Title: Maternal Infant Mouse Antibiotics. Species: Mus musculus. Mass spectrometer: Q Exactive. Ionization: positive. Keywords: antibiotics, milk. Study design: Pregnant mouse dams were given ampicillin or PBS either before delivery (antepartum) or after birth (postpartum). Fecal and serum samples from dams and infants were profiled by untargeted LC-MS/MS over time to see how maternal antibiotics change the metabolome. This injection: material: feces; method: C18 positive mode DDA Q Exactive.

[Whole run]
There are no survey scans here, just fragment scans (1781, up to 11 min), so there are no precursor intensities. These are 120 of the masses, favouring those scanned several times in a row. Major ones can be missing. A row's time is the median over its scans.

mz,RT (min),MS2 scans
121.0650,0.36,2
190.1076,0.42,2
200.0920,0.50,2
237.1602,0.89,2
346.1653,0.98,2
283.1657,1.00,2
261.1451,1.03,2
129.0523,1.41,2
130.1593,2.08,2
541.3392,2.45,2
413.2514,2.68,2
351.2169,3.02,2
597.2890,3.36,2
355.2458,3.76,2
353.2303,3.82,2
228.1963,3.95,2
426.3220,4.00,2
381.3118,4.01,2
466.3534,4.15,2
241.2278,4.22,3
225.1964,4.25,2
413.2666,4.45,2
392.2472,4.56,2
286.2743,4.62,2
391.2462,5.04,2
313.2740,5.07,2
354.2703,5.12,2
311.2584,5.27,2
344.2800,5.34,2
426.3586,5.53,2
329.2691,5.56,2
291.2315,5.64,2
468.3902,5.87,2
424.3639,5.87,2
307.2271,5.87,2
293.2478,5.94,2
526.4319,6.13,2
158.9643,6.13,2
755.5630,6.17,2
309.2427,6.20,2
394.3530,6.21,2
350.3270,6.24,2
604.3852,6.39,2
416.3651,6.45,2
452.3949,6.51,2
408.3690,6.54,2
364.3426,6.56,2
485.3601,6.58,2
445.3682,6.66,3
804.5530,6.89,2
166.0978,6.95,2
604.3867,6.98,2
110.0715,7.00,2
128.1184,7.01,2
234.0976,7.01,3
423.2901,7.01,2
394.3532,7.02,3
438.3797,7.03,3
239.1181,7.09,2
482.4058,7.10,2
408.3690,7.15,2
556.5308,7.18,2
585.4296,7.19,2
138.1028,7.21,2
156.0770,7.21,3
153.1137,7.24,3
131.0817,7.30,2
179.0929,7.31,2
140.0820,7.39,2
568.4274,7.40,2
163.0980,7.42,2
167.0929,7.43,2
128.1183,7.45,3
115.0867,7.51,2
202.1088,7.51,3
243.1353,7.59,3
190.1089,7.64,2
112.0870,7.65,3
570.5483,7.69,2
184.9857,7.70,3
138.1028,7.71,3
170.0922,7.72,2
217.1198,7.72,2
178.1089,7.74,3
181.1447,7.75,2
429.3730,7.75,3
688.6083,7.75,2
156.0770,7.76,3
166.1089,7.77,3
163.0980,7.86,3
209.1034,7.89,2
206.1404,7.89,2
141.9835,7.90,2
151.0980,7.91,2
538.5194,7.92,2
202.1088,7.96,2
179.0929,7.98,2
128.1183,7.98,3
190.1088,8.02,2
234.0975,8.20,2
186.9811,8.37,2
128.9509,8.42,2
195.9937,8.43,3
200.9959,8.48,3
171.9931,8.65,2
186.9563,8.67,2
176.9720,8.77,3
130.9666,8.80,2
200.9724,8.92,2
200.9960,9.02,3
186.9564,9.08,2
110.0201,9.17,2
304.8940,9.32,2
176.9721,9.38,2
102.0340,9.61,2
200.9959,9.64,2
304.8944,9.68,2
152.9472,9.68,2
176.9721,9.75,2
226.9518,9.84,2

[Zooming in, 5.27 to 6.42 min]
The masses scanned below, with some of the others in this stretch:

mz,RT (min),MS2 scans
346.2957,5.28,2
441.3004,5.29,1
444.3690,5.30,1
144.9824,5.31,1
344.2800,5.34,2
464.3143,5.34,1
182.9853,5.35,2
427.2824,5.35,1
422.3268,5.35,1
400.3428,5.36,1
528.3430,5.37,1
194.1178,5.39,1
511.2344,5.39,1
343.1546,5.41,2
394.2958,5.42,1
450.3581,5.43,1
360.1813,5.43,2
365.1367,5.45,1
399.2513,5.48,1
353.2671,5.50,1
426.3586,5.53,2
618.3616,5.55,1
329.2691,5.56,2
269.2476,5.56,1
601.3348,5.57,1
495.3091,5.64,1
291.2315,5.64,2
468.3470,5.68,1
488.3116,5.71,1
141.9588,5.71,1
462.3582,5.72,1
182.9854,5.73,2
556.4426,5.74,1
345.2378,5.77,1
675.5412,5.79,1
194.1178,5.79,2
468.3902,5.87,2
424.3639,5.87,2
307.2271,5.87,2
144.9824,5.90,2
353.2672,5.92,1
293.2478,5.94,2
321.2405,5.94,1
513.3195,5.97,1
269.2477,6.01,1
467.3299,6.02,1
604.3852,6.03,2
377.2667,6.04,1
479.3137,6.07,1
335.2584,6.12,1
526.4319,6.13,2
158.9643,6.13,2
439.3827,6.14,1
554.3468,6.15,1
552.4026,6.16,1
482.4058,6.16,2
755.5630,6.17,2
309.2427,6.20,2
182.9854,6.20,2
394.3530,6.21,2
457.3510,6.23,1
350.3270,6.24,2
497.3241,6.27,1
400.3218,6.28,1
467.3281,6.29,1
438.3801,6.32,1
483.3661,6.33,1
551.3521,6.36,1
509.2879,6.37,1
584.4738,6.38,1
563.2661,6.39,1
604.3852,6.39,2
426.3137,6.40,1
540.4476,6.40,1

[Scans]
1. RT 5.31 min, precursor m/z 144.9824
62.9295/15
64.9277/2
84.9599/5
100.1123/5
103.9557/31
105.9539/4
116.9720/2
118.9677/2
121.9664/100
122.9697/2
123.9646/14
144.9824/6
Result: Reads as inorganic or metal-containing ion.

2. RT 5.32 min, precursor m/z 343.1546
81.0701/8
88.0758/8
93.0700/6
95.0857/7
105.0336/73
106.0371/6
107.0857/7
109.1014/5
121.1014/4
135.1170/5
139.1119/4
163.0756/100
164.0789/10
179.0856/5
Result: Tentatively Di(propylene glycol) dibenzoate, CC(COCC(C)OC(=O)c1ccccc1)OC(=O)c1ccccc1 (C20H22O5, [M+H]+). Class: Benzene and substituted derivatives.
Candidates for C20H22O5 [M+H]+, with the chance of each:
  58% Di(propylene glycol) dibenzoate, CC(COCC(C)OC(=O)c1ccccc1)OC(=O)c1ccccc1
  11% 2-(2-benzoyloxypropoxy)propyl benzoate, CC(COC(=O)c1ccccc1)OCC(C)OC(=O)c1ccccc1
  10% 3-(3-benzoyloxypropoxy)propyl benzoate, O=C(OCCCOCCCOC(=O)c1ccccc1)c1ccccc1
  9% 2-(1-benzoyloxypropan-2-yloxy)propyl benzoate, CC(COC(=O)c1ccccc1)OC(C)COC(=O)c1ccccc1
  12% not listed
Peaks:
  179.0856 = C14H11+
  163.0756 = C10H11O2+
  139.1119 = C9H15O+
  135.1170 = C10H15+
  121.1014 = C9H13+
  109.1014 = C8H13+
  107.0857 = C8H11+
  105.0336 = C7H5O+
  95.0857 = C7H11+
  93.0700 = C7H9+
  81.0701 = C6H9+

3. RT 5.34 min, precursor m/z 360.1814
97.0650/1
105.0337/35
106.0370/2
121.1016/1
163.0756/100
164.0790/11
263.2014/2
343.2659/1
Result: Tentatively Di(propylene glycol) dibenzoate, CC(COCC(C)OC(=O)c1ccccc1)OC(=O)c1ccccc1 (C20H22O5, [M+NH4]+). Class: Benzene and substituted derivatives.
Candidates for C20H22O5 [M+NH4]+, with the chance of each:
  63% Di(propylene glycol) dibenzoate, CC(COCC(C)OC(=O)c1ccccc1)OC(=O)c1ccccc1
  14% 2-(2-benzoyloxypropoxy)propyl benzoate, CC(COC(=O)c1ccccc1)OCC(C)OC(=O)c1ccccc1
  6% 2-(1-benzoyloxypropan-2-yloxy)propyl benzoate, CC(COC(=O)c1ccccc1)OC(C)COC(=O)c1ccccc1
  4% 3-(3-benzoyloxypropoxy)propyl benzoate, O=C(OCCCOCCCOC(=O)c1ccccc1)c1ccccc1
  13% not listed
Peaks:
  163.0756 = C10H11O2+
  105.0337 = C7H5O+

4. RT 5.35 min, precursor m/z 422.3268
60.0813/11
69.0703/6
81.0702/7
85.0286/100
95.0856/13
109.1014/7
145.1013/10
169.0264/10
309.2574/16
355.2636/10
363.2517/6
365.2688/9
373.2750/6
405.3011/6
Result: CAR 18:3, C25H43NO4, [M+H]+; acylcarnitine by its class-specific fragments.
Peaks:
  405.3011 = C25H41O4+
  373.2750 = C24H37O3+
  365.2688 = C22H37O4+
  355.2636 = C24H35O2+
  309.2574 = C23H33+
  145.1013 = C11H13+
  109.1014 = C8H13+
  95.0856 = C7H11+
  85.0286 = C4H5O2+
  81.0702 = C6H9+
  69.0703 = C5H9+
  60.0813 = C3H10N+

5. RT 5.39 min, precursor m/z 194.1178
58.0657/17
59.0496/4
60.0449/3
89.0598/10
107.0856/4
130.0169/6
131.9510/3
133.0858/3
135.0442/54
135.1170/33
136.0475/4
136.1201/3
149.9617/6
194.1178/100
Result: Ion formula probably C11H16NO2+.
Peaks:
  194.1178 = C11H16NO2+ precursor
  135.1170 = C10H15+
  135.0442 = C8H7O2+
  107.0856 = C8H11+
  60.0449 = C2H6NO+
  59.0496 = C3H7O+
  58.0657 = C3H8N+

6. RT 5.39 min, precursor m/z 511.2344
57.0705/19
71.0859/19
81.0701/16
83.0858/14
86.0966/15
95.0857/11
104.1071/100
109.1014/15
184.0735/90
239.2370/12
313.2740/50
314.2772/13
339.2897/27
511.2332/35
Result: Low-mass fragments fit 109.1014 C8H13+, 104.1071 C5H14NO+, 95.0857 C7H11+, 86.0966 C5H12N+, 83.0858 C6H11+, 81.0701 C6H9+, 71.0859 C5H11+, 57.0705 C4H9+. Commonly read as 104.1071 (choline), though other structures fit.

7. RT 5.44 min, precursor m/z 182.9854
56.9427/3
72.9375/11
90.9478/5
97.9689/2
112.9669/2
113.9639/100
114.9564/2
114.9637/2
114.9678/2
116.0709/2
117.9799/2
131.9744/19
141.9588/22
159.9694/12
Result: Reads as inorganic or metal-containing ion.

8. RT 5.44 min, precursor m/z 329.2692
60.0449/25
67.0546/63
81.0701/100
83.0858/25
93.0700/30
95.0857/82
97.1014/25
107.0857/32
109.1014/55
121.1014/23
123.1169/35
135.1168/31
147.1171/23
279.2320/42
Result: C19H37O4+; most likely C19H36O4 as [M+H]+. No structure assigned.
Peaks:
  279.2320 = C18H31O2+
  147.1171 = C11H15+
  135.1168 = C10H15+
  123.1169 = C9H15+
  121.1014 = C9H13+
  109.1014 = C8H13+
  107.0857 = C8H11+
  97.1014 = C7H13+
  95.0857 = C7H11+
  93.0700 = C7H9+
  83.0858 = C6H11+
  81.0701 = C6H9+
  67.0546 = C5H7+

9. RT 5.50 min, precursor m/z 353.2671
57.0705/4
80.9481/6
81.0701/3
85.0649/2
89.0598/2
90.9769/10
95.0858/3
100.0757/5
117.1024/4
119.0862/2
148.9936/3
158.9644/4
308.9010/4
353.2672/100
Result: Ion formula probably C19H38NaO4+. A better scan would help confirm this.

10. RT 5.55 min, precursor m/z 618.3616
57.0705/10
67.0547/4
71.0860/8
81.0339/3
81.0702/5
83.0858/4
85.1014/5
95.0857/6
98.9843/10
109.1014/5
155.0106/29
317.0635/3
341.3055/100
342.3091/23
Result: Likely the lipid LPI 18:0 (C27H53O12P, [M+NH4]+).
Peaks:
  341.3055 = C21H41O3+
  155.0106 = C3H8O5P+
  109.1014 = C8H13+
  98.9843 = H4O4P+
  95.0857 = C7H11+
  85.1014 = C6H13+
  81.0702 = C6H9+
  71.0860 = C5H11+
  57.0705 = C4H9+

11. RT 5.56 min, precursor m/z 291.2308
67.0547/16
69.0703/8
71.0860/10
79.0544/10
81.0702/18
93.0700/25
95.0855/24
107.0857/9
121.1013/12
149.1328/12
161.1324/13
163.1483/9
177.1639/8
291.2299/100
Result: Low-mass fragments fit 163.1483 C12H19+, 161.1324 C12H17+, 149.1328 C11H17+, 121.1013 C9H13+, 107.0857 C8H11+, 95.0855 C7H11+, 93.0700 C7H9+, 81.0702 C6H9+, 79.0544 C6H7+, 71.0860 C5H11+, 69.0703 C5H9+, 67.0547 C5H7+.

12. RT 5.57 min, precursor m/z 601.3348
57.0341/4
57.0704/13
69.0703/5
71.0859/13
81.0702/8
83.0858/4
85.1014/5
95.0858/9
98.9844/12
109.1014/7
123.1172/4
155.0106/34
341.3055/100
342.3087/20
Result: Appears at about the same time as scan 10, and together they fit one molecule, C27H53O12P, as [M+NH4]+ there and [M+H]+ here. Likely the lipid LPI 18:0 (C27H53O12P, [M+H]+).
Peaks:
  341.3055 = C21H41O3+
  155.0106 = C3H8O5P+
  109.1014 = C8H13+
  98.9844 = H4O4P+
  95.0858 = C7H11+
  85.1014 = C6H13+
  83.0858 = C6H11+
  81.0702 = C6H9+
  71.0859 = C5H11+
  69.0703 = C5H9+
  57.0704 = C4H9+
  57.0341 = C3H5O+

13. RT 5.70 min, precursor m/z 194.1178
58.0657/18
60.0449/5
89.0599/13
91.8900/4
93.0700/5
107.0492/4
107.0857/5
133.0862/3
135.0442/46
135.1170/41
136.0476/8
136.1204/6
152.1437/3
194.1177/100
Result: Ion formula probably C11H16NO2+.
Peaks:
  194.1177 = C11H16NO2+ precursor
  135.1170 = C10H15+
  135.0442 = C8H7O2+
  107.0857 = C8H11+
  107.0492 = C7H7O+
  93.0700 = C7H9+
  60.0449 = C2H6NO+
  58.0657 = C3H8N+

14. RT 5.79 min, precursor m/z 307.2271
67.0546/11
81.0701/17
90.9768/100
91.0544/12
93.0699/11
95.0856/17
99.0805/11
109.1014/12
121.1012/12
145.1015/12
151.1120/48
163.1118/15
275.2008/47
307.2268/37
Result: Composition C19H31O3+; not identified further.
Peaks:
  307.2268 = C19H31O3+ precursor
  275.2008 = C18H27O2+
  163.1118 = C11H15O+
  151.1120 = C10H15O+
  145.1015 = C11H13+
  121.1012 = C9H13+
  109.1014 = C8H13+
  99.0805 = C6H11O+
  95.0856 = C7H11+
  93.0699 = C7H9+
  91.0544 = C7H7+
  81.0701 = C6H9+
  67.0546 = C5H7+

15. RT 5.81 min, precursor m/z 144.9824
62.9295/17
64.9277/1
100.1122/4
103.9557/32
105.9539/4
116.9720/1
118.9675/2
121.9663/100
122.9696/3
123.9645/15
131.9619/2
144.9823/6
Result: Reads as inorganic or metal-containing ion.

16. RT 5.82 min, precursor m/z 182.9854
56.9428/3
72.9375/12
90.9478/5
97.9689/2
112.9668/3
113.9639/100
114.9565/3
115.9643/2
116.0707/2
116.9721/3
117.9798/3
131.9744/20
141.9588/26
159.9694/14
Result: Reads as inorganic or metal-containing ion.

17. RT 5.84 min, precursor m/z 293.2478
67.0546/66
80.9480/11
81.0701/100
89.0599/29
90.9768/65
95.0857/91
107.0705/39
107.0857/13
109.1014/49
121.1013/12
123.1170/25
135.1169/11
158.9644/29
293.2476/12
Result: A weak lead: FA 18:3 methyl ester, C19H32O2, [M+H]+.
Peaks:
  293.2476 = C19H33O2+ precursor
  135.1169 = C10H15+
  123.1170 = C9H15+
  121.1013 = C9H13+
  109.1014 = C8H13+
  107.0857 = C8H11+
  95.0857 = C7H11+
  81.0701 = C6H9+
  67.0546 = C5H7+

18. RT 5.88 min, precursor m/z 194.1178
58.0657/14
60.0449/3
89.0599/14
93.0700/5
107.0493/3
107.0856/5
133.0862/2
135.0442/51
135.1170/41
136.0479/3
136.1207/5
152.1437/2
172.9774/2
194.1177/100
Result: Ion formula probably C11H16NO2+.
Peaks:
  194.1177 = C11H16NO2+ precursor
  135.1170 = C10H15+
  135.0442 = C8H7O2+
  107.0856 = C8H11+
  107.0493 = C7H7O+
  93.0700 = C7H9+
  60.0449 = C2H6NO+
  58.0657 = C3H8N+

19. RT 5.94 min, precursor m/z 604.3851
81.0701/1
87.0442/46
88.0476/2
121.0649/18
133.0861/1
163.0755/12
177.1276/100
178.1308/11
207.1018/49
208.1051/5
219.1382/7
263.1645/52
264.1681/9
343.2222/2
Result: [M+NH4]+ of C34H50O8, probably Cc1cc(CCC(=O)OCCOCCOCCOC(=O)CCc2cc(C)c(O)c(C(C)(C)C)c2)cc(C(C)(C)C)c1O. Class: Benzene and substituted derivatives.
Candidates for C34H50O8 [M+NH4]+, with the chance of each:
  85% Cc1cc(CCC(=O)OCCOCCOCCOC(=O)CCc2cc(C)c(O)c(C(C)(C)C)c2)cc(C(C)(C)C)c1O
  15% not listed
Peaks:
  263.1645 = C16H23O3+ from *CCOC(=O)CCc1cc(C)c(O)c(C(C)(C)C)c1
  219.1382 = C14H19O2+ from *C(=O)CCc1cc(C)c(O)c(C(C)(C)C)c1
  207.1018 = C12H15O3+
  177.1276 = C12H17O+ from *Cc1cc(C)c(O)c(C(C)(C)C)c1
  163.0755 = C10H11O2+
  121.0649 = C8H9O+
  87.0442 = C4H7O2+

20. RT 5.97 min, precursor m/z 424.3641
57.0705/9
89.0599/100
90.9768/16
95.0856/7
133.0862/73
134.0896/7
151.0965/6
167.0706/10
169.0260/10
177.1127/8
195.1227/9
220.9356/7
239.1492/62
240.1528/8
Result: Likely Laureth-5, CCCCCCCCCCCCOCCOCCOCCOCCOCCO or a close isomer (C22H46O6, [M+NH4]+). Class: Organooxygen compounds.
Candidates for C22H46O6 [M+NH4]+, with the chance of each:
  48% Laureth-5, CCCCCCCCCCCCOCCOCCOCCOCCOCCO
  17% CCCCCCCCCCC(C)OCCOCCOCCOCCOCCO
  9% CCCCCCCCCC(CC)OCCOCCOCCOCCOCCO
  4% CCCCCCCC(CCCC)OCCOCCOCCOCCOCCO
  22% not listed
Peaks:
  239.1492 = C10H23O6+
  195.1227 = C8H19O5+
  151.0965 = C6H15O4+
  95.0856 = C7H11+
  57.0705 = C4H9+

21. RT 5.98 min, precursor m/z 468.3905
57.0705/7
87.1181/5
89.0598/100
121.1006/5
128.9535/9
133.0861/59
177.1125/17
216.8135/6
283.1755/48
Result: C24H54NO7+; most likely C24H50O7 as [M+NH4]+. No structure assigned. Class: Organooxygen compounds.
Candidates for C24H50O7 [M+NH4]+, with the chance of each:
  14% Hexaethylene glycol monododecyl ether, CCCCCCCCCCCCOCCOCCOCCOCCOCCOCCO
  10% CCCCCCCCCCC(C)OCCOCCOCCOCCOCCOCCO (in silico)
  5% CC(C)CC(C)CC(CC(C)C)OCCOCCOCCOCCOCCOCCO
  71% not listed
Peaks:
  283.1755 = C12H27O7+
  121.1006 = C9H13+
  57.0705 = C4H9+

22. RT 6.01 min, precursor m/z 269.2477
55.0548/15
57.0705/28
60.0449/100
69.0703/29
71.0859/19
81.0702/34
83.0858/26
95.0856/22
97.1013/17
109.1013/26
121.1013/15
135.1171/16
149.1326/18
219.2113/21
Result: Composition C17H33O2+; not identified further.
Peaks:
  219.2113 = C16H27+
  135.1171 = C10H15+
  121.1013 = C9H13+
  109.1013 = C8H13+
  97.1013 = C7H13+
  95.0856 = C7H11+
  83.0858 = C6H11+
  81.0702 = C6H9+
  71.0859 = C5H11+
  69.0703 = C5H9+
  57.0705 = C4H9+
  55.0548 = C4H7+

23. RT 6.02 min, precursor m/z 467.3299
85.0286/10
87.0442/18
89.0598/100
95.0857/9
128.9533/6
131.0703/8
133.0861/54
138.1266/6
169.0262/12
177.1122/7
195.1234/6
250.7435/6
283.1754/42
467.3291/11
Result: Low-mass fragments fit 133.0861 C6H13O3+, 131.0703 C6H11O3+, 95.0857 C7H11+, 89.0598 C4H9O2+, 87.0442 C4H7O2+, 85.0286 C4H5O2+. Commonly read as 133.0861 (polyethylene glycol unit), 89.0598 (polyethylene glycol unit), though other structures fit.

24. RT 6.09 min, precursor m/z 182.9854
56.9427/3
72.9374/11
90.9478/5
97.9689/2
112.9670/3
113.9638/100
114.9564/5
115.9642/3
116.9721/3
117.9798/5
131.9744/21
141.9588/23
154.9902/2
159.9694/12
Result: Reads as inorganic or metal-containing ion.

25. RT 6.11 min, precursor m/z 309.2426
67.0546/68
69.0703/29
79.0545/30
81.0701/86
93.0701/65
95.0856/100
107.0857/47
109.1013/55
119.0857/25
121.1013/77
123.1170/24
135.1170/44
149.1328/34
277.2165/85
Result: A weak lead: FA 18:3;O methyl ester, C19H32O3, [M+H]+.
Peaks:
  277.2165 = C18H29O2+
  149.1328 = C11H17+
  135.1170 = C10H15+
  123.1170 = C9H15+
  121.1013 = C9H13+
  119.0857 = C9H11+
  109.1013 = C8H13+
  107.0857 = C8H11+
  95.0856 = C7H11+
  93.0701 = C7H9+
  81.0701 = C6H9+
  79.0545 = C6H7+
  69.0703 = C5H9+
  67.0546 = C5H7+

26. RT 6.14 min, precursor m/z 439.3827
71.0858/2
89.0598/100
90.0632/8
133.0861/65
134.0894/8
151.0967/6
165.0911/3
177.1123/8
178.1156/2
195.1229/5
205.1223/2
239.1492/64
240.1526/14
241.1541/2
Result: C23H52NO6+; most likely C23H48O6 as [M+NH4]+. No structure assigned. Class: Organooxygen compounds. The selected precursor is its M+1 isotope peak.

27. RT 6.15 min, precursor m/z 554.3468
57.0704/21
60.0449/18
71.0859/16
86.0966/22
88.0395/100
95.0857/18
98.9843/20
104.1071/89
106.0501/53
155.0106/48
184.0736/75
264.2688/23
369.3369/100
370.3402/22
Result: A weak lead: LPS 20:0, C26H52NO9P, [M+H]+.
Peaks:
  369.3369 = C23H45O3+
  264.2688 = C18H34N+
  184.0736 = C5H15NO4P+
  155.0106 = C3H8O5P+
  106.0501 = C3H8NO3+
  104.1071 = C5H14NO+
  98.9843 = H4O4P+
  95.0857 = C7H11+
  88.0395 = C3H6NO2+
  86.0966 = C5H12N+
  71.0859 = C5H11+
  60.0449 = C2H6NO+
  57.0704 = C4H9+

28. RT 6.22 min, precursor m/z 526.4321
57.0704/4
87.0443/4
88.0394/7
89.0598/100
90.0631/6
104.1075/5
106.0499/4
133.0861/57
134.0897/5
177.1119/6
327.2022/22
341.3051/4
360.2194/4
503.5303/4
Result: C27H60NO8+; most likely C27H56O8 as [M+NH4]+. No structure assigned. Class: Organooxygen compounds.
Candidates for C27H56O8 [M+NH4]+, with the chance of each:
  18% CCCCCCCCCCCCCOCCOCCOCCOCCOCCOCCOCCO
  6% CCCCCCCCCCCC(C)OCCOCCOCCOCCOCCOCCOCCO (in silico)
  76% not listed
Peaks:
  327.2022 = C14H31O8+
  87.0443 = C4H7O2+
  57.0704 = C4H9+

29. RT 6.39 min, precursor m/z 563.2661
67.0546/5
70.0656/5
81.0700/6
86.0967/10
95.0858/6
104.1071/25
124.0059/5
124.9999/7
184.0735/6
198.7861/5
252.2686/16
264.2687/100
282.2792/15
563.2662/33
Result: Low-mass fragments fit 104.1071 C5H14NO+, 95.0858 C7H11+, 86.0967 C5H12N+, 81.0700 C6H9+. Commonly read as 104.1071 (choline), though other structures fit.

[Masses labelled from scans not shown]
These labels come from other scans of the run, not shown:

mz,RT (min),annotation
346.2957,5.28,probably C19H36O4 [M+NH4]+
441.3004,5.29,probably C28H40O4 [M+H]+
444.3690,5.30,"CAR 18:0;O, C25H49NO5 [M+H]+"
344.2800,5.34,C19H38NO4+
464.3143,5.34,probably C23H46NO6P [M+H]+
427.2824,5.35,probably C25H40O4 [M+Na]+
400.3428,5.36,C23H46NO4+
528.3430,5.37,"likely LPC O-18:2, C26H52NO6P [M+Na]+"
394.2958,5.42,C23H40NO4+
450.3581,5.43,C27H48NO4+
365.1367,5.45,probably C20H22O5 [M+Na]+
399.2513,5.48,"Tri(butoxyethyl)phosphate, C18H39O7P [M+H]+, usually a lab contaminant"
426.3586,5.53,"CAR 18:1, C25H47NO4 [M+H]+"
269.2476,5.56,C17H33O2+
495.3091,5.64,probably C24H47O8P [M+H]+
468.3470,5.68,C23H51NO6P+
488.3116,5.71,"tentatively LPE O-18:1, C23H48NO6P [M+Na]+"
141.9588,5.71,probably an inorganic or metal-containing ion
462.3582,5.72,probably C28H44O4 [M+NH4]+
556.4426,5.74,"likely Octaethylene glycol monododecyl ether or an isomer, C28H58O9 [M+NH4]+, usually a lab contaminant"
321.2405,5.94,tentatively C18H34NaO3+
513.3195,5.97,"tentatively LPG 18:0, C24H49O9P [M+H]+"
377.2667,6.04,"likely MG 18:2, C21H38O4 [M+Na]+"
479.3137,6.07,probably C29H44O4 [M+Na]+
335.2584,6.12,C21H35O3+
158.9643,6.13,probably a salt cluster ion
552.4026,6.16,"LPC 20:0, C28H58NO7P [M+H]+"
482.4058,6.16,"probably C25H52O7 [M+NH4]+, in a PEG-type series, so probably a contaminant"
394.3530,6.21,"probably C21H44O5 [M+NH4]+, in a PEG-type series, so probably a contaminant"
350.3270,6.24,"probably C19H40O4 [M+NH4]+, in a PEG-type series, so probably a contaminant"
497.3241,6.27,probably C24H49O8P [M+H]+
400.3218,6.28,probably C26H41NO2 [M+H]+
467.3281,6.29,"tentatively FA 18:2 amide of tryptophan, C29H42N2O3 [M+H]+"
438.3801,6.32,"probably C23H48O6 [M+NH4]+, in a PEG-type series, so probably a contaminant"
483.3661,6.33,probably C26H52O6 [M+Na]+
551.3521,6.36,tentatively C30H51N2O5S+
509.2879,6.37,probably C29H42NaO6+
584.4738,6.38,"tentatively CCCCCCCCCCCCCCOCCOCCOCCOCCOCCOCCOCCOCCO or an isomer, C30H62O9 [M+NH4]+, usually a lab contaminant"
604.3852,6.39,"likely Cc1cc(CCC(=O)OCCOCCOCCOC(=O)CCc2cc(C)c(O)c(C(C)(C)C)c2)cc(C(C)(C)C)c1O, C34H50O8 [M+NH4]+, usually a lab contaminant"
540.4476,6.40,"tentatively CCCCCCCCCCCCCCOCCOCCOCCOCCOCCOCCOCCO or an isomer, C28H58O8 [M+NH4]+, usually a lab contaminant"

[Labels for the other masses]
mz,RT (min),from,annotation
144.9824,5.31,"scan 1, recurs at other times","probably an inorganic or metal-containing ion (perhaps background, or a peak's tail)"
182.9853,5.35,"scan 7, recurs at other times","probably an inorganic or metal-containing ion (perhaps background, or a peak's tail)"
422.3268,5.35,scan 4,"CAR 18:3, C25H43NO4 [M+H]+"
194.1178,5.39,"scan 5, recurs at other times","tentatively C11H16NO2+ (perhaps background, or a peak's tail)"
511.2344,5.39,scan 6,unassigned
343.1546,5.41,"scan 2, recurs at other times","tentatively Di(propylene glycol) dibenzoate, C20H22O5 [M+H]+, usually a lab contaminant (perhaps background, or a peak's tail)"
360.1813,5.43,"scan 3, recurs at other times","tentatively Di(propylene glycol) dibenzoate, C20H22O5 [M+NH4]+, usually a lab contaminant (perhaps background, or a peak's tail)"
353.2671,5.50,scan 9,tentatively C19H38NaO4+
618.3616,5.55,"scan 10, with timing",probably [M+NH4]+ of the molecule that gives 601.3348 (likely LPI 18:0)
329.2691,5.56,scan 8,probably C19H36O4 [M+H]+
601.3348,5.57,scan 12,"likely LPI 18:0, C27H53O12P [M+H]+"
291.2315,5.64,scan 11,unassigned
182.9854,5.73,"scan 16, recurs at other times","probably an inorganic or metal-containing ion (perhaps background, or a peak's tail)"
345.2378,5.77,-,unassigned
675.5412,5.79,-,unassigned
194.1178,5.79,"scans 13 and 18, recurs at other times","tentatively C11H16NO2+ (perhaps background, or a peak's tail)"
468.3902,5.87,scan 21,"probably C24H50O7 [M+NH4]+, in a PEG-type series, so probably a contaminant"
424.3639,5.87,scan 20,"likely Laureth-5 or an isomer, C22H46O6 [M+NH4]+, usually a lab contaminant"
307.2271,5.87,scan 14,C19H31O3+
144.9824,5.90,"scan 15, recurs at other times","probably an inorganic or metal-containing ion (perhaps background, or a peak's tail)"
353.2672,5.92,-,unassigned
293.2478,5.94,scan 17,"tentatively FA 18:3 methyl ester, C19H32O2 [M+H]+"
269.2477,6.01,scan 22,C17H33O2+
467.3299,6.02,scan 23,unassigned
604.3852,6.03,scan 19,"likely Cc1cc(CCC(=O)OCCOCCOCCOC(=O)CCc2cc(C)c(O)c(C(C)(C)C)c2)cc(C(C)(C)C)c1O, C34H50O8 [M+NH4]+, usually a lab contaminant"
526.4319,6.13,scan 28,"probably C27H56O8 [M+NH4]+, in a PEG-type series, so probably a contaminant"
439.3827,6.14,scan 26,perhaps an isotope peak of C23H52NO6+
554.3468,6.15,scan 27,"tentatively LPS 20:0, C26H52NO9P [M+H]+"
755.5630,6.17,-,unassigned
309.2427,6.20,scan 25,"tentatively FA 18:3;O methyl ester, C19H32O3 [M+H]+"
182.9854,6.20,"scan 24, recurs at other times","probably an inorganic or metal-containing ion (perhaps background, or a peak's tail)"
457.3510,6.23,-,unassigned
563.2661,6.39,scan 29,unassigned
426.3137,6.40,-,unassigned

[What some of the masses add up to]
- At 5.57 min, 2 masses probably come from one molecule, likely LPI 18:0 (C27H53O12P): 601.3348 [M+H]+ and 618.3616 [M+NH4]+.